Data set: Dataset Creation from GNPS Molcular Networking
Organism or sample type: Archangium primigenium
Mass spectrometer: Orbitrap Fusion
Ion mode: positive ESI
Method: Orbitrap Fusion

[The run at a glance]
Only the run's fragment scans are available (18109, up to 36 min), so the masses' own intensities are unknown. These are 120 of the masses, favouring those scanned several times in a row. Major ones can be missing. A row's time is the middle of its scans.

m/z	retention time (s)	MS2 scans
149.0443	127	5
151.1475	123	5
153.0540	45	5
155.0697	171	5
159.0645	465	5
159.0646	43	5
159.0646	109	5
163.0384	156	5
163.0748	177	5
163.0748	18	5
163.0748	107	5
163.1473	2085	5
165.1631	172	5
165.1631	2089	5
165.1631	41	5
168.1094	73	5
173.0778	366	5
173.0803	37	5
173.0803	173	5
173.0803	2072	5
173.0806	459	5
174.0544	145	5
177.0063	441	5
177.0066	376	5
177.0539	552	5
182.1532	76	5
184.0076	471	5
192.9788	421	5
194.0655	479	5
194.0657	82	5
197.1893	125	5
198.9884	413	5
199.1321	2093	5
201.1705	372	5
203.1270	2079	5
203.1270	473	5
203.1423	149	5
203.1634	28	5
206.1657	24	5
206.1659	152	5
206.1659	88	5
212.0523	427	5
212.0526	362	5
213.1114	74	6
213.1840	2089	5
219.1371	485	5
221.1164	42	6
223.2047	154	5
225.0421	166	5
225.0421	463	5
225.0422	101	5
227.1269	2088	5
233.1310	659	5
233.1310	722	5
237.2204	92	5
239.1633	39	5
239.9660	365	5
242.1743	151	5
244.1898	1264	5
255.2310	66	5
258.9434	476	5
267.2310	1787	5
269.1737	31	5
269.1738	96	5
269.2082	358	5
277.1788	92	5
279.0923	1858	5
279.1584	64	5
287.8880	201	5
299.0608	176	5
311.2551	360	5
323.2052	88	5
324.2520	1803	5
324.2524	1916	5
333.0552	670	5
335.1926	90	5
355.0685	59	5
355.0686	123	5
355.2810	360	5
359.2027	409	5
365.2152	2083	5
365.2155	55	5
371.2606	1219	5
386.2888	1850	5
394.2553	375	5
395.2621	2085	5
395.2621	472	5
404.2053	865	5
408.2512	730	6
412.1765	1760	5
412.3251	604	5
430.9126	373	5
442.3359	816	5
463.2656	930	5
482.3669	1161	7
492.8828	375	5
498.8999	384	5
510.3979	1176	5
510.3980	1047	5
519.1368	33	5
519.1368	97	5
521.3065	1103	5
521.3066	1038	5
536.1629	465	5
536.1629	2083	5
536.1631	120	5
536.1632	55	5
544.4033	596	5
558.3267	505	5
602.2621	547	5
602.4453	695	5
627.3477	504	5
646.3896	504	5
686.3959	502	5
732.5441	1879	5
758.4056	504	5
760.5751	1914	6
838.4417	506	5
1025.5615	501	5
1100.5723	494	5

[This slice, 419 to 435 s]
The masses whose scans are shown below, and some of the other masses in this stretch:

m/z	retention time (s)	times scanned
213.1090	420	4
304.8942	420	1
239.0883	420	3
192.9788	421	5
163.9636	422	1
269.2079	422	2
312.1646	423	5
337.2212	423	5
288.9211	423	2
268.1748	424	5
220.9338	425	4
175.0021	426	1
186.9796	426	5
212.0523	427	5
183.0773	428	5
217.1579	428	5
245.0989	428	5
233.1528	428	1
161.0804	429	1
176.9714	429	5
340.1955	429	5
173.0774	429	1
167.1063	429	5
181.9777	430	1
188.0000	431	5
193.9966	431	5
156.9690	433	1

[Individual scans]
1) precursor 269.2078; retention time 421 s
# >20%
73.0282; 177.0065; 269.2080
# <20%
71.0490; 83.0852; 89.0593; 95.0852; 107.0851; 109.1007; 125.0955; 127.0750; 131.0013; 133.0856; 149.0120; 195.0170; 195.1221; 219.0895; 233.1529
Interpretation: Best ion formula, uncertain: C14H30NaO3+. This ion alone may not settle the call.

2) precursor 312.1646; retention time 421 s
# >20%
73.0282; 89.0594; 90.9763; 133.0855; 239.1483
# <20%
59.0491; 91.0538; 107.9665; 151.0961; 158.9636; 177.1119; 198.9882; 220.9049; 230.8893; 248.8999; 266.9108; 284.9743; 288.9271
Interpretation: Likely formula C12H22O8 ([M+NH4]+, ion C12H26NO8+).
Peaks: 59.0491 = C3H7O+; 73.0282 = C3H5O2+; 89.0594 = C4H9O2+; 91.0538 = C7H7+; 151.0961 = C6H15O4+; 177.1119 = C8H17O4+; 239.1483 = C10H23O6+ (C2H3NO2 lost)
Possible structures for C12H22O8 [M+NH4]+ (probability): O=COCCOCCOCCOCCOCCOC=O (in silico): 14%; O=C(O)CCOCCOCCOCCOCCC(=O)O: 7%; something else: 79%

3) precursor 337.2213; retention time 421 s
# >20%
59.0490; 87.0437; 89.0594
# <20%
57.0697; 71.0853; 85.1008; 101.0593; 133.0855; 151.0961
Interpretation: Likely formula C16H32O7 ([M+H]+, ion C16H33O7+).
Peaks: 57.0697 = C4H9+; 59.0490 = C3H7O+; 71.0853 = C5H11+; 85.1008 = C6H13+; 87.0437 = C4H7O2+; 89.0594 = C4H9O2+; 101.0593 = C5H9O2+; 151.0961 = C6H15O4+

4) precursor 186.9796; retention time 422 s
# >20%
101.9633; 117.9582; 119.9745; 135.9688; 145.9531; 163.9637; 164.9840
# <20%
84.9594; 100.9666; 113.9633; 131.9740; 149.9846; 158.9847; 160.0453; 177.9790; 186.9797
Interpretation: Likely inorganic or metal-containing ion.

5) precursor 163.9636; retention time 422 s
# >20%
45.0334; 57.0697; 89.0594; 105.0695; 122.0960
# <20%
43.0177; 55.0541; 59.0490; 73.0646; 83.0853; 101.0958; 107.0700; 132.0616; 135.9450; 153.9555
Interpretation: Not annotated.

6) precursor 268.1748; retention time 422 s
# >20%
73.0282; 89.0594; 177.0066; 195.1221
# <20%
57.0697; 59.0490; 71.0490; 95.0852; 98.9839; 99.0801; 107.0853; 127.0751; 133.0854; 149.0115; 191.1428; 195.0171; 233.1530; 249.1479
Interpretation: Best ion formula, uncertain: C11H26NO6+.
Peaks: 57.0697 = C4H9+; 59.0490 = C3H7O+; 71.0490 = C4H7O+; 73.0282 = C3H5O2+; 89.0594 = C4H9O2+; 95.0852 = C7H11+; 99.0801 = C6H11O+; 107.0853 = C8H11+; 127.0751 = C7H11O2+; 195.1221 = C8H19O5+ (C3H7NO lost)

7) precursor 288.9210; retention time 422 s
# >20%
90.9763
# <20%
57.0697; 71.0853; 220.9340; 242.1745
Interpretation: Likely inorganic or metal-containing ion.

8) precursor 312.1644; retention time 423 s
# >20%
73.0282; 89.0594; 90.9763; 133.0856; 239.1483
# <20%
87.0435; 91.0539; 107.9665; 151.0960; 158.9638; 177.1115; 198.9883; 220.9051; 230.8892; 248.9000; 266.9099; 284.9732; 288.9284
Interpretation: Likely formula C12H22O8 ([M+NH4]+, ion C12H26NO8+).
Peaks: 73.0282 = C3H5O2+; 87.0435 = C4H7O2+; 89.0594 = C4H9O2+; 91.0539 = C7H7+; 151.0960 = C6H15O4+; 177.1115 = C8H17O4+; 239.1483 = C10H23O6+ (C2H3NO2 lost)
Possible structures for C12H22O8 [M+NH4]+ (probability): O=COCCOCCOCCOCCOCCOC=O (in silico): 14%; O=C(O)CCOCCOCCOCCOCCC(=O)O: 7%; something else: 79%

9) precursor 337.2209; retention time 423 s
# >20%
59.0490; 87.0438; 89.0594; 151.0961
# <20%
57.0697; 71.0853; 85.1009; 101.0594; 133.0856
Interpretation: Likely formula C16H32O7 ([M+H]+, ion C16H33O7+).
Peaks: 57.0697 = C4H9+; 59.0490 = C3H7O+; 71.0853 = C5H11+; 85.1009 = C6H13+; 87.0438 = C4H7O2+; 89.0594 = C4H9O2+; 101.0594 = C5H9O2+; 151.0961 = C6H15O4+

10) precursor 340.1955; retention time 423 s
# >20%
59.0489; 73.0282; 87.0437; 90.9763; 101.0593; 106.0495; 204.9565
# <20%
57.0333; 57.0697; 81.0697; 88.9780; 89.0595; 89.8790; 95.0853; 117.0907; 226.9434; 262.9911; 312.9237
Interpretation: Ion formula C14H30NO8+; adduct and structure open. This scan alone may not settle the call.
Peaks: 57.0333 = C3H5O+; 57.0697 = C4H9+; 59.0489 = C3H7O+; 73.0282 = C3H5O2+; 81.0697 = C6H9+; 87.0437 = C4H7O2+; 89.0595 = C4H9O2+; 95.0853 = C7H11+; 101.0593 = C5H9O2+; 117.0907 = C6H13O2+

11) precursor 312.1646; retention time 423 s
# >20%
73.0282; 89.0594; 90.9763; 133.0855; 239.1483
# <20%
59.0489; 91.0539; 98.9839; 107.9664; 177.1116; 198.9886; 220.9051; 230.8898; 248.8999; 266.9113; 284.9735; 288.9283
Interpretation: Likely formula C12H22O8 ([M+NH4]+, ion C12H26NO8+).
Peaks: 59.0489 = C3H7O+; 73.0282 = C3H5O2+; 89.0594 = C4H9O2+; 91.0539 = C7H7+; 177.1116 = C8H17O4+; 239.1483 = C10H23O6+ (C2H3NO2 lost)
Possible structures for C12H22O8 [M+NH4]+ (probability): O=COCCOCCOCCOCCOCCOC=O (in silico): 14%; O=C(O)CCOCCOCCOCCOCCC(=O)O: 7%; something else: 79%

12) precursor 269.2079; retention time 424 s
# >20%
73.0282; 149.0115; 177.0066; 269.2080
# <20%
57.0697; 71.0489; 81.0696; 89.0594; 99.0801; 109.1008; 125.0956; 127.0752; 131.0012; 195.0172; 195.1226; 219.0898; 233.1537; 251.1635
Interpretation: By mass alone: 89.0594 C4H9O2+, 57.0697 C4H9+.

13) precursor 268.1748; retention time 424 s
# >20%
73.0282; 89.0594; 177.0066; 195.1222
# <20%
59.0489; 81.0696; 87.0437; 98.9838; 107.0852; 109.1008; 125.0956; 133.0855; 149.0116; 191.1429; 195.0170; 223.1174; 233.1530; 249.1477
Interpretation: Best ion formula, uncertain: C11H26NO6+.
Peaks: 59.0489 = C3H7O+; 73.0282 = C3H5O2+; 81.0696 = C6H9+; 87.0437 = C4H7O2+; 89.0594 = C4H9O2+; 107.0852 = C8H11+; 109.1008 = C8H13+; 125.0956 = C8H13O+; 195.1222 = C8H19O5+ (C3H7NO lost); 223.1174 = C9H19O6+ (C2H7N lost)

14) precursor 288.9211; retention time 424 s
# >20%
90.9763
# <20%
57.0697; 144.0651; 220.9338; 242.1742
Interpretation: Likely inorganic or metal-containing ion.

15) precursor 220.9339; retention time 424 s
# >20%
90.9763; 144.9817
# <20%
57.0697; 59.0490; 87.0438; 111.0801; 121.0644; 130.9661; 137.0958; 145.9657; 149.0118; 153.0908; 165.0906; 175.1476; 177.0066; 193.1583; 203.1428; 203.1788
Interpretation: No annotation.

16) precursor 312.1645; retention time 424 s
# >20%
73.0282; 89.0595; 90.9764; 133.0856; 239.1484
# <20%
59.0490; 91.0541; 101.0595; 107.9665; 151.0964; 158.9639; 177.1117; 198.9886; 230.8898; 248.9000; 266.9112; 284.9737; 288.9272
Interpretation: Likely formula C12H22O8 ([M+NH4]+, ion C12H26NO8+).
Peaks: 59.0490 = C3H7O+; 73.0282 = C3H5O2+; 89.0595 = C4H9O2+; 91.0541 = C7H7+; 101.0595 = C5H9O2+; 151.0964 = C6H15O4+; 177.1117 = C8H17O4+; 239.1484 = C10H23O6+ (C2H3NO2 lost)
Possible structures for C12H22O8 [M+NH4]+ (probability): O=COCCOCCOCCOCCOCCOC=O (in silico): 14%; O=C(O)CCOCCOCCOCCOCCC(=O)O: 7%; something else: 79%

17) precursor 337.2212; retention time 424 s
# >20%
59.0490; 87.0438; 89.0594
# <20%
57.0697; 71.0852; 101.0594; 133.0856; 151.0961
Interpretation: Likely formula C16H32O7 ([M+H]+, ion C16H33O7+).
Peaks: 57.0697 = C4H9+; 59.0490 = C3H7O+; 71.0852 = C5H11+; 87.0438 = C4H7O2+; 89.0594 = C4H9O2+; 101.0594 = C5H9O2+; 151.0961 = C6H15O4+

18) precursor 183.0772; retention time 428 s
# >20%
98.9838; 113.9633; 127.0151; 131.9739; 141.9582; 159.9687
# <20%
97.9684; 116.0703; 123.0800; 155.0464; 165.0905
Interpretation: Best ion formula, uncertain: C6H16O4P+. Some main peaks are unassigned, so the spectrum may be mixed.

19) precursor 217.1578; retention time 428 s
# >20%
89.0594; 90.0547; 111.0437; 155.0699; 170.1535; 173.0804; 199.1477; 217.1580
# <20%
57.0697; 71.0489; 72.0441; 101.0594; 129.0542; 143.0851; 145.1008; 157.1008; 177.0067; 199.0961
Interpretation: Best ion formula, uncertain: C15H21O+.

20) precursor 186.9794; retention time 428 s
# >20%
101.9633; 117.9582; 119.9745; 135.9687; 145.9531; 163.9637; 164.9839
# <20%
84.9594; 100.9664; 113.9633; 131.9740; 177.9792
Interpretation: Likely inorganic or metal-containing ion.

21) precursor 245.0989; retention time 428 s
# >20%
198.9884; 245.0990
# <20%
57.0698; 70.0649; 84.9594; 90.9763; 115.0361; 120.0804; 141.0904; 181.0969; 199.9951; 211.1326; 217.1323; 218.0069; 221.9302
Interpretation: By mass alone: 120.0804 C8H10N+, 70.0649 C4H8N+, 57.0698 C4H9+. Commonly read as 120.0804 (phenylalanine immonium), 70.0649 (proline immonium), though other structures fit.

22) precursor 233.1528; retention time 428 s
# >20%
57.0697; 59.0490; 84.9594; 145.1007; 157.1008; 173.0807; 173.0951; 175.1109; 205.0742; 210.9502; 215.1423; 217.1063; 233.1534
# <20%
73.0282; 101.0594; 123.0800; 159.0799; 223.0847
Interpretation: Ion formula C15H21O2+; adduct and structure open.
Peaks: 57.0697 = C4H9+; 59.0490 = C3H7O+; 73.0282 = C3H5O2+; 101.0594 = C5H9O2+; 123.0800 = C8H11O+; 145.1007 = C11H13+ (C4H8O2 lost); 157.1008 = C12H13+ (C3H8O2 lost); 159.0799 = C11H11O+ (C4H10O lost); 173.0951 = C12H13O+ (C3H8O lost); 175.1109 = C12H15O+ (C3H6O lost); 215.1423 = C15H19O+ (H2O lost); 233.1534 = precursor

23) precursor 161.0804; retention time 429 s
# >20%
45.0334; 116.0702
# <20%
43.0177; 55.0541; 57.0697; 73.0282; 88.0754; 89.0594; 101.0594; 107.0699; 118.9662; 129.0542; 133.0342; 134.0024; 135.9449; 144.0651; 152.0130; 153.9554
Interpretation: Likely formula C7H12O4 ([M+H]+, ion C7H13O4+).

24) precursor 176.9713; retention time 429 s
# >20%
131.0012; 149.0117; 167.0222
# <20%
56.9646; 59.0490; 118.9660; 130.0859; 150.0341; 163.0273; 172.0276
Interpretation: No confident match or formula.

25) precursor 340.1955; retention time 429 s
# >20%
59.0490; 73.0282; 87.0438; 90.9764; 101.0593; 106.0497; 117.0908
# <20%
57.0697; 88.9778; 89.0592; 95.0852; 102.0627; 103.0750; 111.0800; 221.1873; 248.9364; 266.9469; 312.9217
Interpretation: By mass alone: 117.0908 C6H13O2+, 111.0800 C7H11O+, 106.0497 C3H8NO3+, 103.0750 C5H11O2+, 101.0593 C5H9O2+, 95.0852 C7H11+, 89.0592 C4H9O2+, 87.0438 C4H7O2+, 73.0282 C3H5O2+, 59.0490 C3H7O+, 57.0697 C4H9+.

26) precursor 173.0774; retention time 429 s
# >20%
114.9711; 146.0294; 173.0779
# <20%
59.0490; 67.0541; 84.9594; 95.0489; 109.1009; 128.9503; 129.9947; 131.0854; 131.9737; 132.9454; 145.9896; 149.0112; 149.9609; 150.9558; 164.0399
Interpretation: Best ion formula, uncertain: C6H14NaO4+. This ion alone may not settle the call.

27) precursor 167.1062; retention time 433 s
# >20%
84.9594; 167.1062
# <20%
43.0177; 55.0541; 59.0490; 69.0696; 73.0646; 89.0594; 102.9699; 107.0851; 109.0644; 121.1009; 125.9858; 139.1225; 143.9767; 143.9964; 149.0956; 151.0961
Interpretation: Likely formula C10H14O2 ([M+H]+, ion C10H15O2+). Some main peaks are unassigned, so the spectrum may be mixed.

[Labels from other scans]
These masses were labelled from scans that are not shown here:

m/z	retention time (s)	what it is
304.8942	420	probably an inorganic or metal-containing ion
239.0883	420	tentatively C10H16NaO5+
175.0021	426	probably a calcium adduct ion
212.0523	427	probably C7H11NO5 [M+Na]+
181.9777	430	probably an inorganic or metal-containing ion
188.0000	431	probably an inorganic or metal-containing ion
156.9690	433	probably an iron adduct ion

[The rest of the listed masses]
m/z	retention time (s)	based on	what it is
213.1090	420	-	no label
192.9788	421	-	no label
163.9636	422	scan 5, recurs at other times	no label (perhaps background, or a peak's tail)
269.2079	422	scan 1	tentatively C14H30NaO3+
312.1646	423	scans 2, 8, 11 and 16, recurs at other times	probably C12H22O8 [M+NH4]+ (perhaps background, or a peak's tail)
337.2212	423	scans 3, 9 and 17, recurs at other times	probably C16H32O7 [M+H]+ (perhaps background, or a peak's tail)
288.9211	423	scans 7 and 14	probably an inorganic or metal-containing ion
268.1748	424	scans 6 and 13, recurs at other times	tentatively C11H26NO6+ (perhaps background, or a peak's tail)
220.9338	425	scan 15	no label
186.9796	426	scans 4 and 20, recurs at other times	probably an inorganic or metal-containing ion (perhaps background, or a peak's tail)
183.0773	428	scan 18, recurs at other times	tentatively C6H16O4P+ (the spectrum may be mixed) (perhaps background, or a peak's tail)
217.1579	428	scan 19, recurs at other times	tentatively C15H21O+ (perhaps background, or a peak's tail)
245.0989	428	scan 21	no label
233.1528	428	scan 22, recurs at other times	C15H21O2+ (perhaps background, or a peak's tail)
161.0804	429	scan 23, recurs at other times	probably C7H12O4 [M+H]+ (perhaps background, or a peak's tail)
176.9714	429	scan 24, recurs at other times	no label (perhaps background, or a peak's tail)
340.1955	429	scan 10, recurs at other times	probably C14H30NO8+ (perhaps background, or a peak's tail)
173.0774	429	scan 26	tentatively C6H14NaO4+
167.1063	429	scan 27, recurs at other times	probably C10H14O2 [M+H]+ (the spectrum may be mixed) (perhaps background, or a peak's tail)
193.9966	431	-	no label